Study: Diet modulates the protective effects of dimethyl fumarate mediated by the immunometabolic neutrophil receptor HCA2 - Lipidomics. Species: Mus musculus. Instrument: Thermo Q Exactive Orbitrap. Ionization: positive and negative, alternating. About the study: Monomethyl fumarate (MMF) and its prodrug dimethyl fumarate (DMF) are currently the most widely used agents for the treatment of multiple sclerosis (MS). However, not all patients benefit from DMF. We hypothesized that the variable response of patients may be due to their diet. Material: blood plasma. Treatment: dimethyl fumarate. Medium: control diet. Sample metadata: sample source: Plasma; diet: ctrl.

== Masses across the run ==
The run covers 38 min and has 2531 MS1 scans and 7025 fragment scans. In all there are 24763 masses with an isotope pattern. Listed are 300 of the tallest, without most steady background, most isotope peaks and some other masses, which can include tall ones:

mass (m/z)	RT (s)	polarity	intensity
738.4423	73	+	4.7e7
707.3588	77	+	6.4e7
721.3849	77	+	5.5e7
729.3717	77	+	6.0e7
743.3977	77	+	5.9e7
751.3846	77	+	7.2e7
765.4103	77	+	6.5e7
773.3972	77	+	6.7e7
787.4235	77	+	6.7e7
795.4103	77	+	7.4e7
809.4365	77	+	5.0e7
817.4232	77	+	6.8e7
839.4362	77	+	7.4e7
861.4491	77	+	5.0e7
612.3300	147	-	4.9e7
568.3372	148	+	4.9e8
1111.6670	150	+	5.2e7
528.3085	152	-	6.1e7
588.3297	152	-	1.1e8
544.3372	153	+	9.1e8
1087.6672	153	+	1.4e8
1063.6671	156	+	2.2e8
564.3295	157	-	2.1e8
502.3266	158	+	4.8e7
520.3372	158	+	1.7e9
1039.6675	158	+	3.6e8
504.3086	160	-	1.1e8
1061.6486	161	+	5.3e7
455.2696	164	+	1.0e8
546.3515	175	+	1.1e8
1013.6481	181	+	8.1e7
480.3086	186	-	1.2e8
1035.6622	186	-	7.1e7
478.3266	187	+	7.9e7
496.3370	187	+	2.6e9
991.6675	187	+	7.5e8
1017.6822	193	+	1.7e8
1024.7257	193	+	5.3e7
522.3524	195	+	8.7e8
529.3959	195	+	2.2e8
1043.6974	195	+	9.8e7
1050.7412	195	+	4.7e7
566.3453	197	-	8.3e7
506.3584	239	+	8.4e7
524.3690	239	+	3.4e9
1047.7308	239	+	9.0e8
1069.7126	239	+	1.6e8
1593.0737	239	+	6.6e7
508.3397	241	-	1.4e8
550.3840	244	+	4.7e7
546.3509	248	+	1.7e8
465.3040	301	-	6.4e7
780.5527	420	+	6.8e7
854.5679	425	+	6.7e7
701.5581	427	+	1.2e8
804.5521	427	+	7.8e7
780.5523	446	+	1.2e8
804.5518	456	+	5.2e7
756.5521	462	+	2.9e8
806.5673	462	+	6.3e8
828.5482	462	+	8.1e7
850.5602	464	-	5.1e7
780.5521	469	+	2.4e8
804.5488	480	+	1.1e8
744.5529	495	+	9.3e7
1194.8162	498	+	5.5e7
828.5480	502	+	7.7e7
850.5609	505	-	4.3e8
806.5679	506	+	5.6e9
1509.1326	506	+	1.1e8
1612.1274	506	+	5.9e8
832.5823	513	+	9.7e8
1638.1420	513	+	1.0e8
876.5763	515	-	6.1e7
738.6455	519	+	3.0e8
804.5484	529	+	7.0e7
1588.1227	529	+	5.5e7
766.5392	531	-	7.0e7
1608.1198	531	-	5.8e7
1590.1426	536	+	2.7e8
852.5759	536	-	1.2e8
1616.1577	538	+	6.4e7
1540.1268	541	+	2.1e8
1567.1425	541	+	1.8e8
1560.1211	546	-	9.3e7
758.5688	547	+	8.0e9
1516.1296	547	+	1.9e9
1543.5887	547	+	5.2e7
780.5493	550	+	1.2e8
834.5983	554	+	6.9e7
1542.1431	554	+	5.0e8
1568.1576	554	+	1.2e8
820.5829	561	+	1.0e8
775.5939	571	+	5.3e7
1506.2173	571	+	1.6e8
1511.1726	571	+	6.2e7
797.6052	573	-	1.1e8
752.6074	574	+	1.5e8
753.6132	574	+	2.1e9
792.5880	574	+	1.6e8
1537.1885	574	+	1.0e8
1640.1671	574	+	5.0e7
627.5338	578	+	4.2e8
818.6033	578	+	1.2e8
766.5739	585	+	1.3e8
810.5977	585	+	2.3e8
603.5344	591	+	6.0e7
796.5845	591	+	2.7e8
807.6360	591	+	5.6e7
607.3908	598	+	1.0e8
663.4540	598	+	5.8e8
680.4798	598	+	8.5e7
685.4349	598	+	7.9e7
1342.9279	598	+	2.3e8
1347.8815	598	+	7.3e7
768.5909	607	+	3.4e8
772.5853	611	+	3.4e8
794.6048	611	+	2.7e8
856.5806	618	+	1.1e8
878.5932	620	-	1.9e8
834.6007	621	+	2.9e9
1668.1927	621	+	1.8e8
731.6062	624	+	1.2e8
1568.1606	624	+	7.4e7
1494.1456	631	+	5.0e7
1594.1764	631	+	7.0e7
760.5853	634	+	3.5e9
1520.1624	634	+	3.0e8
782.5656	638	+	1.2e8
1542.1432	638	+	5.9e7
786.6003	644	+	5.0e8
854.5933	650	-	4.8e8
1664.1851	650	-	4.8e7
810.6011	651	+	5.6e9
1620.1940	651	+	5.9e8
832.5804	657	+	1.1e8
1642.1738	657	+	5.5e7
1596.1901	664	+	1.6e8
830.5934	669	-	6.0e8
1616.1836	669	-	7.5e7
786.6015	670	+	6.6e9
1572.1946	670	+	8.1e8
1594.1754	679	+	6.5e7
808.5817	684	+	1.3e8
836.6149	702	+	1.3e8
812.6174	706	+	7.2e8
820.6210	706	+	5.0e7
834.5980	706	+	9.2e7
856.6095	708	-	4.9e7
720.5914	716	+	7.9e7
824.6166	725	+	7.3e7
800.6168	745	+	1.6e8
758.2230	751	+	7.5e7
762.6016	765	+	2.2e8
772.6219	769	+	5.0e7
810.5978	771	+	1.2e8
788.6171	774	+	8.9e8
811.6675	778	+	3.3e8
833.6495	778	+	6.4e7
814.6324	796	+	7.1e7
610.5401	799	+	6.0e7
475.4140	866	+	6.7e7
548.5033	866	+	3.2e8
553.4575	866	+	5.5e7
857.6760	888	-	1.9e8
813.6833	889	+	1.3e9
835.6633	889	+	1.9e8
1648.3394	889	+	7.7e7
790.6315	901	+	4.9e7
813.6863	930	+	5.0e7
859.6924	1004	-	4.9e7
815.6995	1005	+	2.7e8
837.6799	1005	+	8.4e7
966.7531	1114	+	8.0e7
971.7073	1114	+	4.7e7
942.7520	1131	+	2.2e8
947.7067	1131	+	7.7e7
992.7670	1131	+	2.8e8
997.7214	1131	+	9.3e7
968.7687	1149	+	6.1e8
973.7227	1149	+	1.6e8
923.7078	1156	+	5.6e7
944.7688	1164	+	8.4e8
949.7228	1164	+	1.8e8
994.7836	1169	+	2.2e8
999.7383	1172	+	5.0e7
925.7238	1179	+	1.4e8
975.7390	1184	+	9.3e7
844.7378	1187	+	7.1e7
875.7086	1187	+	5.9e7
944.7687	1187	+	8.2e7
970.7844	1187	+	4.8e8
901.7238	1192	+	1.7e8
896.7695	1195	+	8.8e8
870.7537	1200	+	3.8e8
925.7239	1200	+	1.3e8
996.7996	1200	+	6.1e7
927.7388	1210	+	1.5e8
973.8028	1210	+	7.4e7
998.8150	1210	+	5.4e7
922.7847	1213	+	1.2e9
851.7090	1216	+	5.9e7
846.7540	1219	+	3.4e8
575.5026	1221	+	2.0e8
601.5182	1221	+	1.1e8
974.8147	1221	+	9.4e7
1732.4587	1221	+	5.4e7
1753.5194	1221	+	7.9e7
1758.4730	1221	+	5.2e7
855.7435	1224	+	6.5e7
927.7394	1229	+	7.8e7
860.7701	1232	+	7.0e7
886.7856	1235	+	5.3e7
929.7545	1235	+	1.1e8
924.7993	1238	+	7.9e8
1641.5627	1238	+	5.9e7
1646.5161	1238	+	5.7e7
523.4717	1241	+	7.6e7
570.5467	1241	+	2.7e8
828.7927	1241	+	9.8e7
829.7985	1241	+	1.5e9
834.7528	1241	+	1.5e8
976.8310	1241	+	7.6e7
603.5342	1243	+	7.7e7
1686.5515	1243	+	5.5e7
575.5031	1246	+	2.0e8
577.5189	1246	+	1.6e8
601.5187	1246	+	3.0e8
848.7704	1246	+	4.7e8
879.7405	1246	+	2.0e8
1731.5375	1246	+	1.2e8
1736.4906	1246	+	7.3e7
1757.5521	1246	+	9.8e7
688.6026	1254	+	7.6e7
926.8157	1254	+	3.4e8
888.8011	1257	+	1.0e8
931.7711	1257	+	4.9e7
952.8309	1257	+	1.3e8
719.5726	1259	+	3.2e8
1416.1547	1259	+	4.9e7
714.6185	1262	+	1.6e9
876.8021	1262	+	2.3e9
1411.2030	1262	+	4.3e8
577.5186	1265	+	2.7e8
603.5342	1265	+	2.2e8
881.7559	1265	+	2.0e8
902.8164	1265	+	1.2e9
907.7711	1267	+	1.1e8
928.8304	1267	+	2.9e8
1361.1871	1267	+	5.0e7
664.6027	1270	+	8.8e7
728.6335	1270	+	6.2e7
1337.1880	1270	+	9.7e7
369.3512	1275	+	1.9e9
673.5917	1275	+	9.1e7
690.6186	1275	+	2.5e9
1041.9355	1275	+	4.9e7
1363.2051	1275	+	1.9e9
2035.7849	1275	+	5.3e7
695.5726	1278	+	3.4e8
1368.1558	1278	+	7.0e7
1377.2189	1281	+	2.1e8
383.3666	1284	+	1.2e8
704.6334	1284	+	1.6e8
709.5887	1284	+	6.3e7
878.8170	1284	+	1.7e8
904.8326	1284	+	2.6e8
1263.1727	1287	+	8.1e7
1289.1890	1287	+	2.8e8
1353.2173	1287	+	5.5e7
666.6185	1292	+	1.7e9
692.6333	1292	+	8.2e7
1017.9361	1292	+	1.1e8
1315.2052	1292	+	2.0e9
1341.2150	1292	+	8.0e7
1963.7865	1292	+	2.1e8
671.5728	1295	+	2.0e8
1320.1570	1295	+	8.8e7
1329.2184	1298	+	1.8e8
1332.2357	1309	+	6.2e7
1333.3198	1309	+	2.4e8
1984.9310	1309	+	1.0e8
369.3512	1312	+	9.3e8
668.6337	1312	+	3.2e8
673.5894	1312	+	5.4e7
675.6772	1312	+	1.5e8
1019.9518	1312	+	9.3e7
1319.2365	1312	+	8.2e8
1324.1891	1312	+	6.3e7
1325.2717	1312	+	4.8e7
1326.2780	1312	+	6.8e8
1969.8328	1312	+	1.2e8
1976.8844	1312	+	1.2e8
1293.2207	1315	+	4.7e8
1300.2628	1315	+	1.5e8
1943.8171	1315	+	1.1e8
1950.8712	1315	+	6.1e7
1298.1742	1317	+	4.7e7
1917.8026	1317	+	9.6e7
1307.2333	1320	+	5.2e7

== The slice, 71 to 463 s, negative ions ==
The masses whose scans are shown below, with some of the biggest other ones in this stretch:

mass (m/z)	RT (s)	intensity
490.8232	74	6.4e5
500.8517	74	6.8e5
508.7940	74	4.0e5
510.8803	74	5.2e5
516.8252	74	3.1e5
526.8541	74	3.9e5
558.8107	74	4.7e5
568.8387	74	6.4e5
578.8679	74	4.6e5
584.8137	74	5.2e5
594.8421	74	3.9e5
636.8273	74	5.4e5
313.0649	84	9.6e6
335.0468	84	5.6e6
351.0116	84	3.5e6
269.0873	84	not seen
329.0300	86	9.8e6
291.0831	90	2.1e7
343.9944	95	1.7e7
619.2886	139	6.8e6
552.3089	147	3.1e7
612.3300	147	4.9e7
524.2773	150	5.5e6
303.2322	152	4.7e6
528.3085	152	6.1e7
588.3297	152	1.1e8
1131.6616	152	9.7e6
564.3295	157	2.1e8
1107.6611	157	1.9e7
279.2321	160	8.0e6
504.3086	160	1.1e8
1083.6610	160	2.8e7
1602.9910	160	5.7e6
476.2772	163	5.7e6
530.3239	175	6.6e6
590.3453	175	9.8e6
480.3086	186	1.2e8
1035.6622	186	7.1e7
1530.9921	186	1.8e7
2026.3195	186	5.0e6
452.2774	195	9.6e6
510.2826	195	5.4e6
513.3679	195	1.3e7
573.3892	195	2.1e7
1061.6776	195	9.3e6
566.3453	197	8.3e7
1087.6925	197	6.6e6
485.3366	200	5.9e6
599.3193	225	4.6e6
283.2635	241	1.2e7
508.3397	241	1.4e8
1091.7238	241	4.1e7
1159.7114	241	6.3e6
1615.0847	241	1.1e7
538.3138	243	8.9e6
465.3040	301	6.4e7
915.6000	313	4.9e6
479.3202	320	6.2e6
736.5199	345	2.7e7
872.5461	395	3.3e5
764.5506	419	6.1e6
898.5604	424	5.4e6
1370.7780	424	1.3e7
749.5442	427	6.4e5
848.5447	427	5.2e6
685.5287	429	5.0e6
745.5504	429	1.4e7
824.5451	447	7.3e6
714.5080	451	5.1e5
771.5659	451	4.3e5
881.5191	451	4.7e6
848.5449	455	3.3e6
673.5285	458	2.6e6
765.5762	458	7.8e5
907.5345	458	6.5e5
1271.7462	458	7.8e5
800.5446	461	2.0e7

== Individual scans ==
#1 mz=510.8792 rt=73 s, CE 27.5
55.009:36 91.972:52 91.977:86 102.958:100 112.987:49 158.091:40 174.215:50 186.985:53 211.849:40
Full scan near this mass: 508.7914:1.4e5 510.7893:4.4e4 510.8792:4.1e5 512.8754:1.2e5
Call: Reads as inorganic or metal-containing ion. (p = 0.65)

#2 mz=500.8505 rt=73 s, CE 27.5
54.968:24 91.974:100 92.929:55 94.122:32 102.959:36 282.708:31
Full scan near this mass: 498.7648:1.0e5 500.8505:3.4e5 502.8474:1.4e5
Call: Reads as inorganic or metal-containing ion. (p = 0.65)

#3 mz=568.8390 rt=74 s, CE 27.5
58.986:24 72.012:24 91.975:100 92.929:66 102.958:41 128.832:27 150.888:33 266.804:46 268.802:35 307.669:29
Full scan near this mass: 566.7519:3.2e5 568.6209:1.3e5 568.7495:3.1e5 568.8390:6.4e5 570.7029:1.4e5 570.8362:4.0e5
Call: Reads as inorganic or metal-containing ion. (p = 0.80)

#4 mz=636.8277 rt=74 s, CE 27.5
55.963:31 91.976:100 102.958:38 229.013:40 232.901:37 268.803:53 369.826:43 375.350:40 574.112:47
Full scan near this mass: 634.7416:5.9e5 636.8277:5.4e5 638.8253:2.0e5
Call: Reads as inorganic or metal-containing ion. (p = 0.65)

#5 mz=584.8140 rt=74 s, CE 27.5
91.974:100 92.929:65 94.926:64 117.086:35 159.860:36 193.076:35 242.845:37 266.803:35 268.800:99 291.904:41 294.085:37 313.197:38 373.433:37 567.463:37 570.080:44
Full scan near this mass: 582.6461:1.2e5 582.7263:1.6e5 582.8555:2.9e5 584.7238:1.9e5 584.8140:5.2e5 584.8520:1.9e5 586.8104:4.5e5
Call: Reads as inorganic or metal-containing ion. This scan alone may not settle the call. (p = 0.78)

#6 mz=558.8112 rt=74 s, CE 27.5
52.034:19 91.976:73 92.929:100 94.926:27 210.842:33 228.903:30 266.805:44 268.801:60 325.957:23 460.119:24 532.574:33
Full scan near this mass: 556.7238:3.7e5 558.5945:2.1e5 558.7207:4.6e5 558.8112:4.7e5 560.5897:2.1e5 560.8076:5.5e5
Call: Reads as inorganic or metal-containing ion. (p = 0.80) The spectrum may be mixed.

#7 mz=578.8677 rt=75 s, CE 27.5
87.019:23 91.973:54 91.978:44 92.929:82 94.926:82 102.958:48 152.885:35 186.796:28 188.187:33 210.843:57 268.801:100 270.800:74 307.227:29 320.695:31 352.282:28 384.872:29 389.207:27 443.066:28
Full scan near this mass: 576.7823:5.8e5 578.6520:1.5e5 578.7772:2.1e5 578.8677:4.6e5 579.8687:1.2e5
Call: Reads as inorganic or metal-containing ion. (p = 0.80)

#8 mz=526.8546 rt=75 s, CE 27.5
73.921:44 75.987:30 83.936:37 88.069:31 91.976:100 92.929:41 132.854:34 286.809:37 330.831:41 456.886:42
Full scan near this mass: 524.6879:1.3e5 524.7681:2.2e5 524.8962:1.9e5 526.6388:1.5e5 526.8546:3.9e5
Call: Reads as inorganic or metal-containing ion. (p = 0.65)

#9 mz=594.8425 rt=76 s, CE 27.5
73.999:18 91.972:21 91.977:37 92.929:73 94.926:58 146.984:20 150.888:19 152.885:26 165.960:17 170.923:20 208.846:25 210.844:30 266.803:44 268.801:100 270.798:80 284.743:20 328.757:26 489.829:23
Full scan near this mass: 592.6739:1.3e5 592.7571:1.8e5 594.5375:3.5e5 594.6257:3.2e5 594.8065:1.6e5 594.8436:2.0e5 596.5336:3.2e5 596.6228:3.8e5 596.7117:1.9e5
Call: Reads as inorganic or metal-containing ion. (p = 0.80) The spectrum may be mixed.

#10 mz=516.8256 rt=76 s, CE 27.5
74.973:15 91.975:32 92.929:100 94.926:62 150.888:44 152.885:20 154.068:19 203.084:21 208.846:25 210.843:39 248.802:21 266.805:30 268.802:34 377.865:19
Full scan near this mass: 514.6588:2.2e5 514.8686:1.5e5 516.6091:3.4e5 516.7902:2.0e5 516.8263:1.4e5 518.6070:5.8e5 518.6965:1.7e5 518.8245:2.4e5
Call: Reads as inorganic or metal-containing ion. (p = 0.80) The spectrum may be mixed.

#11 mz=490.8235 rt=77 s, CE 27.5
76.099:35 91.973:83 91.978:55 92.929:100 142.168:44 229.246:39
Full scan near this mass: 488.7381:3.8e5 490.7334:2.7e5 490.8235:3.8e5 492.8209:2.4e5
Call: Reads as inorganic or metal-containing ion. (p = 0.80)

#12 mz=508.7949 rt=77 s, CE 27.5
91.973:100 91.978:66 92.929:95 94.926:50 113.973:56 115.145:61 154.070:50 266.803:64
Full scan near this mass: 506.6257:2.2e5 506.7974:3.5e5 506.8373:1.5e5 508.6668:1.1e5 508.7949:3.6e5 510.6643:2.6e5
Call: Reads as inorganic or metal-containing ion. (p = 0.65)

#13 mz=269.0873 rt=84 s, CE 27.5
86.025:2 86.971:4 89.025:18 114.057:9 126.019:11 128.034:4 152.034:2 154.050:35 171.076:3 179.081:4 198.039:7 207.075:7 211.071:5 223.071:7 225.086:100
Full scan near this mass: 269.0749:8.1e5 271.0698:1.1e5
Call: Ion formula probably C9H17O9-. This scan alone may not settle the call.

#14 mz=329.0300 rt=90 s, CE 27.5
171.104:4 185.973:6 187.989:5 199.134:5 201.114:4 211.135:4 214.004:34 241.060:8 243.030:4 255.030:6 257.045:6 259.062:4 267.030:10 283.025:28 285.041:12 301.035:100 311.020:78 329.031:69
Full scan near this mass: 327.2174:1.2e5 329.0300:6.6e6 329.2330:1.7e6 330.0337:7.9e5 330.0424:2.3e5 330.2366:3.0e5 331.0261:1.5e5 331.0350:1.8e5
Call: Composition C16H9O8-; not identified further. This scan alone may not settle the call. (p = 0.93)

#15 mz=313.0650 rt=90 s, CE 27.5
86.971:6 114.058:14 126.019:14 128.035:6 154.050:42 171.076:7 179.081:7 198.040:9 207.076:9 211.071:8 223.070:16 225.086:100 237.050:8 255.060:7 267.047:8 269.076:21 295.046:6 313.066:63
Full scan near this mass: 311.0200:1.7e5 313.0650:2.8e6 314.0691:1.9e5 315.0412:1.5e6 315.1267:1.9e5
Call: Likely EDTA, O=C(O)CN(CCN(CC(=O)O)CC(=O)O)CC(=O)O (C10H16N2O8, [M+Na-2H]-). This ion alone may not settle the call. (p = 0.85)

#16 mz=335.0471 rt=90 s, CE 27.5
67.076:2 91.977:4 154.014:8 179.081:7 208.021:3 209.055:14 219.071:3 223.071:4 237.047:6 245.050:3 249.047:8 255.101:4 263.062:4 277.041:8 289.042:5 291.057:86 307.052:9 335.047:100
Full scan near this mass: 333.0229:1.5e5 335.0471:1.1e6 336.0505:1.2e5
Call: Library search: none. No confident formula. Neutral losses: CO to 307.052, CO2 to 291.057.

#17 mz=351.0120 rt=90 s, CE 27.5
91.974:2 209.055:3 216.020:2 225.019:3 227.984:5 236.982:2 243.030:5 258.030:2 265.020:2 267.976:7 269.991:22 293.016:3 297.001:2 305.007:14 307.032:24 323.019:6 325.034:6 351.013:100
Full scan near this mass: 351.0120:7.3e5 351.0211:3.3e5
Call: Composition C16H8NaO8-; not identified further. This ion alone may not settle the call.

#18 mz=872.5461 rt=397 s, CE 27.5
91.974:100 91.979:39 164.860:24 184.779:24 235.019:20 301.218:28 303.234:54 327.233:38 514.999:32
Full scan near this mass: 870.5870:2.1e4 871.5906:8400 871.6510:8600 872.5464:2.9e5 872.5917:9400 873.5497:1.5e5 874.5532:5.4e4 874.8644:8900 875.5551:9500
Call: Ion formula probably C49H79NO10P-.

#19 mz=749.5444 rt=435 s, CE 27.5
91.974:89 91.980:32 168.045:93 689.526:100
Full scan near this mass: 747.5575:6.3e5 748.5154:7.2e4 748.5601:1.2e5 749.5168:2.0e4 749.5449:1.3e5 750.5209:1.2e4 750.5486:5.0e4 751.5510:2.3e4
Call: Composition C39H78N2O9P-; not identified further. (p = 0.91)

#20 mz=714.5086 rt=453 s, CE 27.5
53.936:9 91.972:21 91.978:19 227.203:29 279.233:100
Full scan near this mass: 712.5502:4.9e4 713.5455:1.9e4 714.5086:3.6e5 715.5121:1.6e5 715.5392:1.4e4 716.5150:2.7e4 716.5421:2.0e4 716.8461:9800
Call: Probably PE 34:2, C39H74NO8P, as [M-H]-. (p = 0.81)

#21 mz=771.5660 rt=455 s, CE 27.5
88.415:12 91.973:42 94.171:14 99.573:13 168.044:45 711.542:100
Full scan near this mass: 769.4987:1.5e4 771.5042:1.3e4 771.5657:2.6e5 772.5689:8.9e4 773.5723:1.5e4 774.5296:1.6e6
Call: [M+HCOO]- of SM 36:3;O2, C41H79N2O6P. (p = 0.92)

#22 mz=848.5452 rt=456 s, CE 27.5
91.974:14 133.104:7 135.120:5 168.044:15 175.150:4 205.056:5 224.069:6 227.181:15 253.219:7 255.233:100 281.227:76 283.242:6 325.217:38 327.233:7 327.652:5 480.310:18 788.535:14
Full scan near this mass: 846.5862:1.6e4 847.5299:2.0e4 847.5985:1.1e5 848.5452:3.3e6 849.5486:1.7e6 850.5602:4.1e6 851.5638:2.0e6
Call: A weak lead: PC 38:7, C46H78NO8P, [M+HCOO]-. (p = 0.58)

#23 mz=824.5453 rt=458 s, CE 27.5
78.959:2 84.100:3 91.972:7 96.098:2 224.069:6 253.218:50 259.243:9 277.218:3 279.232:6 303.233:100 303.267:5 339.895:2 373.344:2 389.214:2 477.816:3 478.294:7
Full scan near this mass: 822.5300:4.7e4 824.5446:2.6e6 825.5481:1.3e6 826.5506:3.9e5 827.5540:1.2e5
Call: Likely formula C44H78NO8P ([M+HCOO]-, ion C45H79NO10P-). (p = 0.96)

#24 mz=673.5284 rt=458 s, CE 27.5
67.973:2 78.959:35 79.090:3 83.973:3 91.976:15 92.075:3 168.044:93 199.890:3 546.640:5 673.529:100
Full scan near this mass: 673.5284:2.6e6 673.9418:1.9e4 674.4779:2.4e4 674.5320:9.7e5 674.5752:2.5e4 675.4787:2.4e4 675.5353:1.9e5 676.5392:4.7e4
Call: Likely formula C37H75N2O6P ([M-H]-, ion C37H74N2O6P-). (p = 0.83)

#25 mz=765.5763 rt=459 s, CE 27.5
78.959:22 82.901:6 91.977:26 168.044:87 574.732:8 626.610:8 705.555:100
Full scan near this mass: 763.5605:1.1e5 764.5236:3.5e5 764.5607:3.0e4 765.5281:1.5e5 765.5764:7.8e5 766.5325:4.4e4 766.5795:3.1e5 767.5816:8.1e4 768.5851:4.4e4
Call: Probably SM 34:0;O3, C39H81N2O7P, as [M+HCOO]-. (p = 0.87)

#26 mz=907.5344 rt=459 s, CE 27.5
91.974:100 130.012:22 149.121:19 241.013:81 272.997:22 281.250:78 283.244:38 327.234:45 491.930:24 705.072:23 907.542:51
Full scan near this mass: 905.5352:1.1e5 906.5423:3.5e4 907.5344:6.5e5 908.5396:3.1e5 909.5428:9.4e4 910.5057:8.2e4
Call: Level 3: PI 18:1_22:6 | C49H81O13P | [M-H]-. Chain lengths come from the fragments; sn-positions and double-bond positions are open.

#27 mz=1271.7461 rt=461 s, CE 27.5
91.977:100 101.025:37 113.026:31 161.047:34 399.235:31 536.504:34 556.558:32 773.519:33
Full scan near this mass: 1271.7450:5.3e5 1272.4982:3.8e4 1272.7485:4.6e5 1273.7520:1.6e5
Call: Ion formula probably C61H111N2O25-. Much of the strong signal is not assigned to this ion.

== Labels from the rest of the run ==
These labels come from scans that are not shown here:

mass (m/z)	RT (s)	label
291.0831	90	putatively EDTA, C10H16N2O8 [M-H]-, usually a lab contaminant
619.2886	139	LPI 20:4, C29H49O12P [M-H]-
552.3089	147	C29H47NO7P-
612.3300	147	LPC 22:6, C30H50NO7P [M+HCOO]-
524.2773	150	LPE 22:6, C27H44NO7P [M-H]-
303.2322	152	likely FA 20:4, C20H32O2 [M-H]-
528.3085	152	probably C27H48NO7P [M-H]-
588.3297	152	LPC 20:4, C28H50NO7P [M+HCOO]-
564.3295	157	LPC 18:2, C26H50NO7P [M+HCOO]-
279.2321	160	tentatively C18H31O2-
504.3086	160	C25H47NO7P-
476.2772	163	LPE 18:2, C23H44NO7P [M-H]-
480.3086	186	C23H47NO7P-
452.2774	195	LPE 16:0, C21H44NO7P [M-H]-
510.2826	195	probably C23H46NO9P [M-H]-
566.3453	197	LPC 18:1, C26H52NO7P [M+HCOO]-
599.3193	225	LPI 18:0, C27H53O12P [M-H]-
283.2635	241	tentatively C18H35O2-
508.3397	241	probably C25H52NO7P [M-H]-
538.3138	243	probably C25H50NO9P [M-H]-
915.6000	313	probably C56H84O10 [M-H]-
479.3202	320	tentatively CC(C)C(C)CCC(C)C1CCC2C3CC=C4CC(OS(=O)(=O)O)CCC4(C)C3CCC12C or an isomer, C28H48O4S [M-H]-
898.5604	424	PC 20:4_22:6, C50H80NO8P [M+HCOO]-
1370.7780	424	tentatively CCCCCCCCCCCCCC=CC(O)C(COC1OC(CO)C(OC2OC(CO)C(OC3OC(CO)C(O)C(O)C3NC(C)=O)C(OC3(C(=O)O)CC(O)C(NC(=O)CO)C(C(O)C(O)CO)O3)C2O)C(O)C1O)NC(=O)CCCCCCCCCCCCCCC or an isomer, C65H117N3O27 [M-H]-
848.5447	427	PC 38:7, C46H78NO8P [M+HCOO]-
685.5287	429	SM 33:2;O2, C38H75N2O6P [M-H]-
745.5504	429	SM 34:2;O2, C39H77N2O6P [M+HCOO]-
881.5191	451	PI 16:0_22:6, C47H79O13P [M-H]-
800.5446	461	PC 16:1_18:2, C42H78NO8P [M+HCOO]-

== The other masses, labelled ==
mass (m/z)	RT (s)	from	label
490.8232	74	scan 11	probably an inorganic or metal-containing ion
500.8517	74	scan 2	probably an inorganic or metal-containing ion
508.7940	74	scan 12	probably an inorganic or metal-containing ion
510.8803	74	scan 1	probably an inorganic or metal-containing ion
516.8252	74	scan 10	probably an inorganic or metal-containing ion
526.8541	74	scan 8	probably an inorganic or metal-containing ion
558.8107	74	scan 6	probably an inorganic or metal-containing ion
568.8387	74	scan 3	probably an inorganic or metal-containing ion
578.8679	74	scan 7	probably an inorganic or metal-containing ion
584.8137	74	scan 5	probably an inorganic or metal-containing ion
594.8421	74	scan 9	probably an inorganic or metal-containing ion
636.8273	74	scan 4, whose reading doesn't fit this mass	not assigned
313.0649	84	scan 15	likely EDTA, C10H16N2O8 [M+Na-2H]-, usually a lab contaminant
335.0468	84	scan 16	not assigned
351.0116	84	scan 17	probably C16H8NaO8-
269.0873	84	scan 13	tentatively C9H17O9- (not in the survey scan, so doubtful)
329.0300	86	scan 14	probably C16H9O8-
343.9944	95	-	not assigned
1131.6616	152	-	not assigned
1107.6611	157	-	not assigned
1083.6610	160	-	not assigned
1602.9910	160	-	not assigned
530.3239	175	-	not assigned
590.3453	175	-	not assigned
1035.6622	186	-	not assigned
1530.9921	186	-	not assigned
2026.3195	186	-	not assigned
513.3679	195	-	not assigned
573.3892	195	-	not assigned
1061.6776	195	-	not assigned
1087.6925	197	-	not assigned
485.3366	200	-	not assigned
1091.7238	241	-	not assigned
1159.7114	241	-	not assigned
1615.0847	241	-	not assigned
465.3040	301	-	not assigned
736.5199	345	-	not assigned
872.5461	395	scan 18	tentatively C49H79NO10P-
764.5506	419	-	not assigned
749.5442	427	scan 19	C39H78N2O9P-
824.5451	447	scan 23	probably C44H78NO8P [M+HCOO]-
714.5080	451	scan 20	likely PE 34:2, C39H74NO8P [M-H]-
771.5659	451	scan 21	SM 36:3;O2, C41H79N2O6P [M+HCOO]-
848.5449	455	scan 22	tentatively PC 38:7, C46H78NO8P [M+HCOO]-
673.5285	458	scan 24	probably C37H75N2O6P [M-H]-
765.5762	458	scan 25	likely SM 34:0;O3, C39H81N2O7P [M+HCOO]-
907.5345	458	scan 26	PI 18:1_22:6, C49H81O13P [M-H]-
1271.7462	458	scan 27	tentatively C61H111N2O25- (the spectrum may be mixed)